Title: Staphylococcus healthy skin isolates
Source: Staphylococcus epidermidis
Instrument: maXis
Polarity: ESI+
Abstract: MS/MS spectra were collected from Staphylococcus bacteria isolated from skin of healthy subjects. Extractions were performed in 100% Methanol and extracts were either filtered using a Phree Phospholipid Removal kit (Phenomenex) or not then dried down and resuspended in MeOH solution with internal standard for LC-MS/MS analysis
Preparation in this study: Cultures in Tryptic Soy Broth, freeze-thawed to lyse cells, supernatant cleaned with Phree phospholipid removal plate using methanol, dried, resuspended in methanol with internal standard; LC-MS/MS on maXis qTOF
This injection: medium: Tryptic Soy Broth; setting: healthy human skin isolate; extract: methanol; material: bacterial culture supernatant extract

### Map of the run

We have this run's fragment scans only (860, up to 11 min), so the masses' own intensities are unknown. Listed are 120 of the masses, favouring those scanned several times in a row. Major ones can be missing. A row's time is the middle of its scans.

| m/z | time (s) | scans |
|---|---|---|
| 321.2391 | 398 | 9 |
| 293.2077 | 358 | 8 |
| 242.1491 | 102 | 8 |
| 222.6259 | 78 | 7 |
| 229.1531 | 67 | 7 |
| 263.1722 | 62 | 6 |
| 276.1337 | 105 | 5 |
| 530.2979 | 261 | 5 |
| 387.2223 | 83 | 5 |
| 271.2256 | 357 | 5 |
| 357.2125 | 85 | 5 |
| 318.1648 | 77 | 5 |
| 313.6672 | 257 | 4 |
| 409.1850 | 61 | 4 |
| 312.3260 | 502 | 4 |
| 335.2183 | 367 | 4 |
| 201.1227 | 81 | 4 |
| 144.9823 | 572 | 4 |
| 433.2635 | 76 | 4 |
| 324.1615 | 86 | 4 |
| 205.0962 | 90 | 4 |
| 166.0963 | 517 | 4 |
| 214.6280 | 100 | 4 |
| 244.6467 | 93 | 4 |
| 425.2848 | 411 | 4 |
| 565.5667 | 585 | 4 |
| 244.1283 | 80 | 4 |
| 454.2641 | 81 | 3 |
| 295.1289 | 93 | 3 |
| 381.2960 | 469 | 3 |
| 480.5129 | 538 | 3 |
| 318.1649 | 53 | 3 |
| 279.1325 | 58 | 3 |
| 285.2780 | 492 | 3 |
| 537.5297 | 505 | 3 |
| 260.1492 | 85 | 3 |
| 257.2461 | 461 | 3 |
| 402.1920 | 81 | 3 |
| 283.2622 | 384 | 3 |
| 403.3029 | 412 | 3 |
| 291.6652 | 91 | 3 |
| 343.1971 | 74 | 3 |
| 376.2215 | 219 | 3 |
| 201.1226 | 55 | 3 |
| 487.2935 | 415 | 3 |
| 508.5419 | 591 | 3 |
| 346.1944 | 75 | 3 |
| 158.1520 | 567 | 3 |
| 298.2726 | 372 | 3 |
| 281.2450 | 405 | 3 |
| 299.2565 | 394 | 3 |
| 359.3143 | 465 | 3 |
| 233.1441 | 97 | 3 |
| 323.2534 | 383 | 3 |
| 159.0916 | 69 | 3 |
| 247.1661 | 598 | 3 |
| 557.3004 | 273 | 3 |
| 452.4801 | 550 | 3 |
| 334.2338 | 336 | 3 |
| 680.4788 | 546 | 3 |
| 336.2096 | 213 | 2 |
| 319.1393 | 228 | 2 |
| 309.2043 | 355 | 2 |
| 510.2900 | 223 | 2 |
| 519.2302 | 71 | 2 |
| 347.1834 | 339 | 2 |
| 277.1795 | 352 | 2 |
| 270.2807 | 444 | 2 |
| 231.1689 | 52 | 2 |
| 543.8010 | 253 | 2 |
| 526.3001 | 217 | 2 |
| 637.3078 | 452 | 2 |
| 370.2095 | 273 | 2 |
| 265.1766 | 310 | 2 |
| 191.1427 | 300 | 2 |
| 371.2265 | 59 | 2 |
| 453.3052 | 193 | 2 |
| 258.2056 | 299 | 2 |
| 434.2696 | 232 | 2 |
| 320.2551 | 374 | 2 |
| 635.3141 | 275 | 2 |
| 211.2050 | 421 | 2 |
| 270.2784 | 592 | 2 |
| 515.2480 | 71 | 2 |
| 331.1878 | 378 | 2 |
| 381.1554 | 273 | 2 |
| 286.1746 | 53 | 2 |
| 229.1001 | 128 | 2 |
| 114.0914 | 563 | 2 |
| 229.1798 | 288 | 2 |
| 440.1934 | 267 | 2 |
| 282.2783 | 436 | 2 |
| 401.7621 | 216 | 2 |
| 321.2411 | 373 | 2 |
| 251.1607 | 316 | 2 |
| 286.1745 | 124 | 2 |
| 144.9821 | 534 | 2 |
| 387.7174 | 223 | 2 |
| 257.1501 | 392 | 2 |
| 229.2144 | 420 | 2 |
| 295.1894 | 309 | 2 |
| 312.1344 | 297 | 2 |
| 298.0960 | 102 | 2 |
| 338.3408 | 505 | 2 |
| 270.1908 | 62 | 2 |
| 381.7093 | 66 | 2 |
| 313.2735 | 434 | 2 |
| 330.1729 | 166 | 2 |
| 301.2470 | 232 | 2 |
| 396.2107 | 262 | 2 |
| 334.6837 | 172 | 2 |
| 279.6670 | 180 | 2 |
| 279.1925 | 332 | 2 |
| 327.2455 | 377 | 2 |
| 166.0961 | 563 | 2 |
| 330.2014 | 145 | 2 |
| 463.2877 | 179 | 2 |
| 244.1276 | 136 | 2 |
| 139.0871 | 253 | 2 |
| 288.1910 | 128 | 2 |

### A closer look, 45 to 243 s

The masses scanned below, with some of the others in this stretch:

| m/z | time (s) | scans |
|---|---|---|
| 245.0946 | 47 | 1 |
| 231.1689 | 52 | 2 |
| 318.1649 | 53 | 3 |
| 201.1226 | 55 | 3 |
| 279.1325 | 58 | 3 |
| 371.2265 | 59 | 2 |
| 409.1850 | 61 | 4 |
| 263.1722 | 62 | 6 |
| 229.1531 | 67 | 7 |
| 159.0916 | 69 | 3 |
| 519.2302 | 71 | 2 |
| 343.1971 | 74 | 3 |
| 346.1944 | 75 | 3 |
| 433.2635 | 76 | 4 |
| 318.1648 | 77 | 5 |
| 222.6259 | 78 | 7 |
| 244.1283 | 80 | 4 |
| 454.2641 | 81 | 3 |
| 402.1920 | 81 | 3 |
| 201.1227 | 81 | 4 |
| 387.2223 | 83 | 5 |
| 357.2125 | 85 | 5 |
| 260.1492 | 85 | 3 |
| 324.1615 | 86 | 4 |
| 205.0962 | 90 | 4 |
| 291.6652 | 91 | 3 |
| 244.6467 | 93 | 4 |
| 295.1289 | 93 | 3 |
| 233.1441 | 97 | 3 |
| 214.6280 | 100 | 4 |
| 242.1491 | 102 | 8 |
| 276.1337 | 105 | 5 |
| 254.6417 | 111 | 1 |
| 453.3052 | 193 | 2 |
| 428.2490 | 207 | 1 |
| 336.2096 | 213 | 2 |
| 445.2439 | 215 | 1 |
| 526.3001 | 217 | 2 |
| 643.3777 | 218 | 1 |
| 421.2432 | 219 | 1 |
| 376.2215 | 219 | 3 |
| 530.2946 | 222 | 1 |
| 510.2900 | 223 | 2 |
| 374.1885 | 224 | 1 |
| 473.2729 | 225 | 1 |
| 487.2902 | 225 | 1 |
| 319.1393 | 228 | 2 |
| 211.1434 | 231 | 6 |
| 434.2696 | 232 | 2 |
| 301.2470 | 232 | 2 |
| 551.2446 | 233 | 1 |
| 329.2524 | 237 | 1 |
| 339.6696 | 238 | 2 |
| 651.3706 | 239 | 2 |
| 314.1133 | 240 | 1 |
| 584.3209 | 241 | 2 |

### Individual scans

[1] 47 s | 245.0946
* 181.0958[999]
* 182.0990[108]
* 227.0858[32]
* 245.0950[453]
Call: [M+H]+ of C10H16N2O3S; a weak lead is Cyclo(L-Pro-OMet), C[S+]([O-])CCC1NC(=O)C2CCCN2C1=O or something close to it.
Peaks:
  181.0958 C9H13N2O2+ (CH4OS lost)
  245.0950 C10H17N2O3S+ precursor

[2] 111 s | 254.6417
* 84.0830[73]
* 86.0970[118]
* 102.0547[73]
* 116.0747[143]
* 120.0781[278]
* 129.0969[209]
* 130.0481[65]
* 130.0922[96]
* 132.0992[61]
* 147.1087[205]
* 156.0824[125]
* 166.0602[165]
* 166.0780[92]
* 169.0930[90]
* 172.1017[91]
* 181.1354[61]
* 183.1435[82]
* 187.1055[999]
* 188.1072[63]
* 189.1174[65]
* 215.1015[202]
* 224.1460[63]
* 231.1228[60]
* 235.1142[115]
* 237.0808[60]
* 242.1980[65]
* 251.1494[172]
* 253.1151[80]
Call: No annotation.

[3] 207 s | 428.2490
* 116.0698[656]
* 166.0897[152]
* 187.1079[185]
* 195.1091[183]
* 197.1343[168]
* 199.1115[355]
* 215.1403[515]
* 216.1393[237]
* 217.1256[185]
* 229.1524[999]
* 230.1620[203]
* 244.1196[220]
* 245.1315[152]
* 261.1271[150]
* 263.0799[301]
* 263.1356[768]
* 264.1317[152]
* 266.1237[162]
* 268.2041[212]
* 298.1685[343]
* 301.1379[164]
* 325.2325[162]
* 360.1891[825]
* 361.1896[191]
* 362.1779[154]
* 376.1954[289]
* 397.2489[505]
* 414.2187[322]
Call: Losses from the precursor: C5H8 to 360.1891. By mass alone: 116.0698 C5H10NO2+.

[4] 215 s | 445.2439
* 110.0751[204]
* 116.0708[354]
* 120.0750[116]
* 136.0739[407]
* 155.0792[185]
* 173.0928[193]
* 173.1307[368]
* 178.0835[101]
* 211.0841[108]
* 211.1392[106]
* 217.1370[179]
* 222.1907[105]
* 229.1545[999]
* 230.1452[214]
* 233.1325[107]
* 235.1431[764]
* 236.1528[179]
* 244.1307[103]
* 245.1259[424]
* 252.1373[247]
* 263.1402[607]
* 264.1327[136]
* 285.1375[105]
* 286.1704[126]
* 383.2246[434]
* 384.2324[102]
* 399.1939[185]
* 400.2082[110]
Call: By mass alone: 116.0708 C5H10NO2+.

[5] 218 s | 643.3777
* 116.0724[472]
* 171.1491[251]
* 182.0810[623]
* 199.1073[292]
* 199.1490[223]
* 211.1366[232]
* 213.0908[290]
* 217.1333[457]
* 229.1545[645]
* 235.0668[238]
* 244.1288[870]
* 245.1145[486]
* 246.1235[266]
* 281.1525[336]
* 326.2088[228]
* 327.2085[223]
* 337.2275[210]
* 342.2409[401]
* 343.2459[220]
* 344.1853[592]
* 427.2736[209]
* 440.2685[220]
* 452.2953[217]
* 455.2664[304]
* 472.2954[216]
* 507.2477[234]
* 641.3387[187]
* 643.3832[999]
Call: Likely formula C33H50N6O7 ([M+H]+, ion C33H51N6O7+). This scan alone may not settle the call.
Candidates for C33H50N6O7 [M+H]+, with the chance of each:
  CCC(C)C(NC(=O)C1CCCN1C(=O)C(Cc1ccccc1)NC(=O)C1CCCN1C(=O)CN)C(=O)NC(CC(C)C)C(=O)O (0.16)
  CCC(C)C(NC(=O)C(NC(=O)C1CCCN1C(=O)C(Cc1ccccc1)NC(=O)C1CCCN1C(=O)CN)C(C)CC)C(=O)O (0.11)
  other (0.73)
Peaks:
  171.1491 C9H19N2O+
  182.0810 C9H12NO3+
  199.1073 C9H15N2O3+
  199.1490 C15H19+
  213.0908 C14H13O2+
  217.1333 C13H17N2O+
  229.1545 C11H21N2O3+
  235.0668 C6H11N4O6+
  244.1288 C10H18N3O4+
  246.1235 C13H16N3O2+
  337.2275 C22H29N2O+
  427.2736 C24H35N4O3+
  643.3832 C33H51N6O7+ precursor

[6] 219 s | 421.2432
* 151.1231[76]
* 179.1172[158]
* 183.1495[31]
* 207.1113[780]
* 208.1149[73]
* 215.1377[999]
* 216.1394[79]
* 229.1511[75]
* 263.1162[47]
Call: Likely formula C21H32N4O5 ([M+H]+, ion C21H33N4O5+).
Peaks:
  151.1231 C9H15N2+
  179.1172 C10H15N2O+
  207.1113 C11H15N2O2+
  215.1377 C10H19N2O3+
  263.1162 C12H15N4O3+

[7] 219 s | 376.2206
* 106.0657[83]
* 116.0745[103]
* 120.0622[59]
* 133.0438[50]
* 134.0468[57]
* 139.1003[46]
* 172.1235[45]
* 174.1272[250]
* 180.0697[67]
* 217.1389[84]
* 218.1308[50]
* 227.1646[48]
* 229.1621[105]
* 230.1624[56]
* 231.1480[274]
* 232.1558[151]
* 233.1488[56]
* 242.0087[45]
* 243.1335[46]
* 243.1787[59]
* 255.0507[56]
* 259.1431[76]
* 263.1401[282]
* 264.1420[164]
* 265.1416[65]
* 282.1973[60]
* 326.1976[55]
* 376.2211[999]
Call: Tentative composition C20H30N3O4+. This scan alone may not settle the call.
Peaks:
  106.0657 C7H8N+
  174.1272 C12H16N+
  227.1646 C13H23O3+
  231.1480 C14H19N2O+
  232.1558 C11H22NO4+
  233.1488 C10H21N2O4+
  243.1335 C11H19N2O4+
  259.1431 C15H19N2O2+
  265.1416 C15H21O4+
  282.1973 C18H24N3+ (C2H6O4 lost)
  376.2211 C20H30N3O4+ precursor

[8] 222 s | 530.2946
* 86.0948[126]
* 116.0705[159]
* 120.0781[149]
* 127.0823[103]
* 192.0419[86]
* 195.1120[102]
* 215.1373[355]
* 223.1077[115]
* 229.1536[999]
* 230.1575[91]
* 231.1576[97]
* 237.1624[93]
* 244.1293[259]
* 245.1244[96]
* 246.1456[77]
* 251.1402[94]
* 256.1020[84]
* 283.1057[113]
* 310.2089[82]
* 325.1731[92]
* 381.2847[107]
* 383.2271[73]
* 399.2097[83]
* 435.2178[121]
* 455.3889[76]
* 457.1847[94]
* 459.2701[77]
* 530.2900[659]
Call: By mass alone: 116.0705 C5H10NO2+, 86.0948 C5H12N+.

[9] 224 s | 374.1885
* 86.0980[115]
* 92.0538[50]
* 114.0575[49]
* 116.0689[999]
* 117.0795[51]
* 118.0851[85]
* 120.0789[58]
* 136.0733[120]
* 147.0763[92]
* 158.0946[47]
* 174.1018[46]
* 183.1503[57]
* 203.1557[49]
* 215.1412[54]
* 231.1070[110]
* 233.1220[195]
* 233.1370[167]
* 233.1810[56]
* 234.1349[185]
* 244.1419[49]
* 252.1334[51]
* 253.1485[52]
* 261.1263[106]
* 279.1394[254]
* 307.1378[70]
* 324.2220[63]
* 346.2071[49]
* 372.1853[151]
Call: By mass alone: 118.0851 C5H12NO2+, 116.0689 C5H10NO2+, 86.0980 C5H12N+.

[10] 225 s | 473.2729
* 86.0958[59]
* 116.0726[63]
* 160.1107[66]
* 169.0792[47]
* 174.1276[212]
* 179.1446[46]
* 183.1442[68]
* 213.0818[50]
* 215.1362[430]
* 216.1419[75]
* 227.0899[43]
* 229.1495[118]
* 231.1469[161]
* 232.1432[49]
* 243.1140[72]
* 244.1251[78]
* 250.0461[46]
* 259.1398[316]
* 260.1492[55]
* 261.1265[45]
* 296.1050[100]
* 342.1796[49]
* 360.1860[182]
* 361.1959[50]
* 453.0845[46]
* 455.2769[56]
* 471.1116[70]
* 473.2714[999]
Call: Tentative composition C25H37N4O5+. This scan alone may not settle the call.
Peaks:
  86.0958 C5H12N+
  160.1107 C11H14N+
  174.1276 C12H16N+
  179.1446 C12H19O+
  215.1362 C10H19N2O3+
  232.1432 C13H18N3O+
  250.0461 C10H8N3O5+
  259.1398 C10H19N4O4+
  260.1492 C12H22NO5+
  342.1796 C19H24N3O3+
  473.2714 C25H37N4O5+ precursor

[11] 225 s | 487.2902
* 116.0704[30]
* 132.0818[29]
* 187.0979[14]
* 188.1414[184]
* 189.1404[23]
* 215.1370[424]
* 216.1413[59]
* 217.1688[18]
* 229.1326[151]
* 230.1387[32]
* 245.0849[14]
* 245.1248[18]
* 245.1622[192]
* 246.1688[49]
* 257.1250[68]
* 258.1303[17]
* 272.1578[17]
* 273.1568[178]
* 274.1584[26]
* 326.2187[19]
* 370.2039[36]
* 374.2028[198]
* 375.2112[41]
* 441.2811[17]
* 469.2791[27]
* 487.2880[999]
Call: Likely formula C26H38N4O5 ([M+H]+, ion C26H39N4O5+).
Peaks:
  116.0704 C5H10NO2+
  132.0818 C9H10N+
  188.1414 C13H18N+
  189.1404 C12H17N2+
  215.1370 C10H19N2O3+
  217.1688 C14H21N2+
  229.1326 C14H17N2O+
  245.1248 C9H17N4O4+
  246.1688 C12H24NO4+
  257.1250 C10H17N4O4+
  272.1578 C12H22N3O4+
  374.2028 C20H28N3O4+
  441.2811 C25H37N4O3+ (CH2O2 lost)
  469.2791 C26H37N4O4+ (H2O lost)
  487.2880 C26H39N4O5+ precursor

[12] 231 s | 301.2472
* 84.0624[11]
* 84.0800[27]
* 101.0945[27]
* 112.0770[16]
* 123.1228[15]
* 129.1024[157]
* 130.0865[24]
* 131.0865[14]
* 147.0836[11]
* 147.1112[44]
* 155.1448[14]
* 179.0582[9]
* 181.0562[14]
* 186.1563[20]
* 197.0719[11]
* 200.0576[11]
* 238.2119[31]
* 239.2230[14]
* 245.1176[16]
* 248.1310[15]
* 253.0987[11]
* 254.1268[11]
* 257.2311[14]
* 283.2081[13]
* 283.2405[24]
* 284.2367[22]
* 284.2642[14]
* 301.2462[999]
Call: Likely formula C16H32N2O3 ([M+H]+, ion C16H33N2O3+).
Peaks:
  84.0800 C5H10N+
  101.0945 C6H13O+
  112.0770 C6H10NO+
  129.1024 C6H13N2O+
  130.0865 C6H12NO2+
  131.0865 C10H11+
  147.1112 C6H15N2O2+
  283.2405 C16H31N2O2+ (H2O lost)
  301.2462 C16H33N2O3+ precursor

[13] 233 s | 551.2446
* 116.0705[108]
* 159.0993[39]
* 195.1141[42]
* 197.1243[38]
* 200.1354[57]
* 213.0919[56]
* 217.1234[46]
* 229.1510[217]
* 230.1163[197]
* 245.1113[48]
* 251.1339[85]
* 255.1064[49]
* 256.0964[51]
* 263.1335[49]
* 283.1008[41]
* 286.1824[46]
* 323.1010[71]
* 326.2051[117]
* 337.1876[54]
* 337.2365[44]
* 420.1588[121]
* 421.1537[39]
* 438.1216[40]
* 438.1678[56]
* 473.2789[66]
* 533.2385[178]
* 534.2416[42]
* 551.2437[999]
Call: Losses from the precursor: H2O to 533.2385. By mass alone: 116.0705 C5H10NO2+.

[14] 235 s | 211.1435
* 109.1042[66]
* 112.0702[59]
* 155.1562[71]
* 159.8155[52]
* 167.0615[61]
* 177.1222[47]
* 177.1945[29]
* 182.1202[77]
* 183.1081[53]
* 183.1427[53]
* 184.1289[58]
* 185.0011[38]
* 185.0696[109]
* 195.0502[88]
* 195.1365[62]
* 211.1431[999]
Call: Tentative composition C11H19N2O2+. This scan alone may not settle the call.

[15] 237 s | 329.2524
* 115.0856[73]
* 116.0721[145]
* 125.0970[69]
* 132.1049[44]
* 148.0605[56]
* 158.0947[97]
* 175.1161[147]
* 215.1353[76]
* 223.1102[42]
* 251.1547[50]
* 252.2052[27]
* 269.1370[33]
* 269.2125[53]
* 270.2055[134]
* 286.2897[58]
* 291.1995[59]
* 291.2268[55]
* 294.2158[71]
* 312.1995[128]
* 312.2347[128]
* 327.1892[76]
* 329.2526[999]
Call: Likely formula C16H32N4O3 ([M+H]+, ion C16H33N4O3+).

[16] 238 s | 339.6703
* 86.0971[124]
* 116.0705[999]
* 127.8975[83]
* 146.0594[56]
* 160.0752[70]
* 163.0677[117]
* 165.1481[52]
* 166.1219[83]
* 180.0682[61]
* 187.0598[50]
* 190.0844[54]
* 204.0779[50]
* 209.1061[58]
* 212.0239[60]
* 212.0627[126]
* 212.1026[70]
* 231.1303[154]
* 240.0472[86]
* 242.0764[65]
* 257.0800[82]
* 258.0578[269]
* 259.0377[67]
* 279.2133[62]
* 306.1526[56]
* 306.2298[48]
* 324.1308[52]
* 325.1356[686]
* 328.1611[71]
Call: By mass alone: 116.0705 C5H10NO2+, 86.0971 C5H12N+.

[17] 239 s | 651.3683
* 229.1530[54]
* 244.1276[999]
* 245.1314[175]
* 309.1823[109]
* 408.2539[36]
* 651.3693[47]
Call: Likely formula C31H50N6O9 ([M+H]+, ion C31H51N6O9+).
Peaks:
  229.1530 C11H21N2O3+
  651.3693 C31H51N6O9+ precursor

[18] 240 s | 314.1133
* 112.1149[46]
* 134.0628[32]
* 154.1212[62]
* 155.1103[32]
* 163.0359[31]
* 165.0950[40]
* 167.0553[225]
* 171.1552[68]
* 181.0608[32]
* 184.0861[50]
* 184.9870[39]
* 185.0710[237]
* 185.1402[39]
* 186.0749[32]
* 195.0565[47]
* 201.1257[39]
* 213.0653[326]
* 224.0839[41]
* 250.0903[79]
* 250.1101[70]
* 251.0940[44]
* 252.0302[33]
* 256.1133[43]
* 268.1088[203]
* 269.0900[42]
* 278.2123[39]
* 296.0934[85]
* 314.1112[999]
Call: Likely formula C16H15N3O4 ([M+H]+, ion C16H16N3O4+).

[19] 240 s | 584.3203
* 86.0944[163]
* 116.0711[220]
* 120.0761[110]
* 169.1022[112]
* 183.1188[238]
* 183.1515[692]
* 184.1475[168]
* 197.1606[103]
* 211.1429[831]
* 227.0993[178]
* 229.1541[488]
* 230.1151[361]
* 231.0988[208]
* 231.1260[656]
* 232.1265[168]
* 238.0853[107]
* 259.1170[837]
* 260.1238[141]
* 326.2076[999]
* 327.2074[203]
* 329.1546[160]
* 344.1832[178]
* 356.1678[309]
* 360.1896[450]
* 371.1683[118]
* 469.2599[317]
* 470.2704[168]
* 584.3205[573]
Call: By mass alone: 116.0711 C5H10NO2+, 86.0944 C5H12N+.

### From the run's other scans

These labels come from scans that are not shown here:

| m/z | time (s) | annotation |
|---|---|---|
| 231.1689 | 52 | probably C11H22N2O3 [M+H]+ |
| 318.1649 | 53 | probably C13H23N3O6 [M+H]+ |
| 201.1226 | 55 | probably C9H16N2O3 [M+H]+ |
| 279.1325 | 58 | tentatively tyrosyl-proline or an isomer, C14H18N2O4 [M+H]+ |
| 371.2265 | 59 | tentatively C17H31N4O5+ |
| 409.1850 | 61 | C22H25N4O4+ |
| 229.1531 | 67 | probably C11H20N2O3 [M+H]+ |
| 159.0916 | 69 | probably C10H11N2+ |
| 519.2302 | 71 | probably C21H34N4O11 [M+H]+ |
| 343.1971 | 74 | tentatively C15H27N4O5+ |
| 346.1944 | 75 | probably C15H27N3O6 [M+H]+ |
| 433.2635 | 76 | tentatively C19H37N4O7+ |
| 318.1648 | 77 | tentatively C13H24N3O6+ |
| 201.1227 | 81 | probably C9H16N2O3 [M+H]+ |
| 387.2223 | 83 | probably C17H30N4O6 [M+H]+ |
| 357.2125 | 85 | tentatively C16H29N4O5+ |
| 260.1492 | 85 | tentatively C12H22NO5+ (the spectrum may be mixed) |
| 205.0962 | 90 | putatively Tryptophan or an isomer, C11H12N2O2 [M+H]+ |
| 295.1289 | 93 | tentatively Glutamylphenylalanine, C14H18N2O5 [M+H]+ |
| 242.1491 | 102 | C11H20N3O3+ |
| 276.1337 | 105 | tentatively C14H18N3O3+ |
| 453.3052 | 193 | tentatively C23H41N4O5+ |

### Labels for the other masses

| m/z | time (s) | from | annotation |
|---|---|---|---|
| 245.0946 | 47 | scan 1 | tentatively Cyclo(L-Pro-OMet) or an isomer, C10H16N2O3S [M+H]+ |
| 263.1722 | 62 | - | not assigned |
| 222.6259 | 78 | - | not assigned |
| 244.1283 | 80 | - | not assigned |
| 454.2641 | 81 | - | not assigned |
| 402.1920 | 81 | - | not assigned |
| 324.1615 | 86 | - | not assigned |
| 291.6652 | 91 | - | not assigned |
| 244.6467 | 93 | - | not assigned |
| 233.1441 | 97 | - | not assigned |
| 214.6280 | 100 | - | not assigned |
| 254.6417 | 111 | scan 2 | not assigned |
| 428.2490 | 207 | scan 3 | not assigned |
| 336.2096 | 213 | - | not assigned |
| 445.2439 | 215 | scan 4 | not assigned |
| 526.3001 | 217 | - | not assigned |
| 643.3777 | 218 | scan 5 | probably C33H50N6O7 [M+H]+ |
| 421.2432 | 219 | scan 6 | probably C21H32N4O5 [M+H]+ |
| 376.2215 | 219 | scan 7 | tentatively C20H30N3O4+ |
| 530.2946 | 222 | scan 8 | not assigned |
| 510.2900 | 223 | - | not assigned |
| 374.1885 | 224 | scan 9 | not assigned |
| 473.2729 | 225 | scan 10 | tentatively C25H37N4O5+ |
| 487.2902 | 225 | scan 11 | probably C26H38N4O5 [M+H]+ |
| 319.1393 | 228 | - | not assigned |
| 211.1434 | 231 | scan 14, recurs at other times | tentatively C11H19N2O2+ (perhaps background, or a peak's tail) |
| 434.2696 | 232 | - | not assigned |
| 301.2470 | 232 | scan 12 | probably C16H32N2O3 [M+H]+ |
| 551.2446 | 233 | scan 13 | not assigned |
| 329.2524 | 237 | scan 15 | probably C16H32N4O3 [M+H]+ |
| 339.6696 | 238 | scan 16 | not assigned |
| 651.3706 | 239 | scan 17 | probably C31H50N6O9 [M+H]+ |
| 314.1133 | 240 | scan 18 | probably C16H15N3O4 [M+H]+ |
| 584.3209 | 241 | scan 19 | not assigned |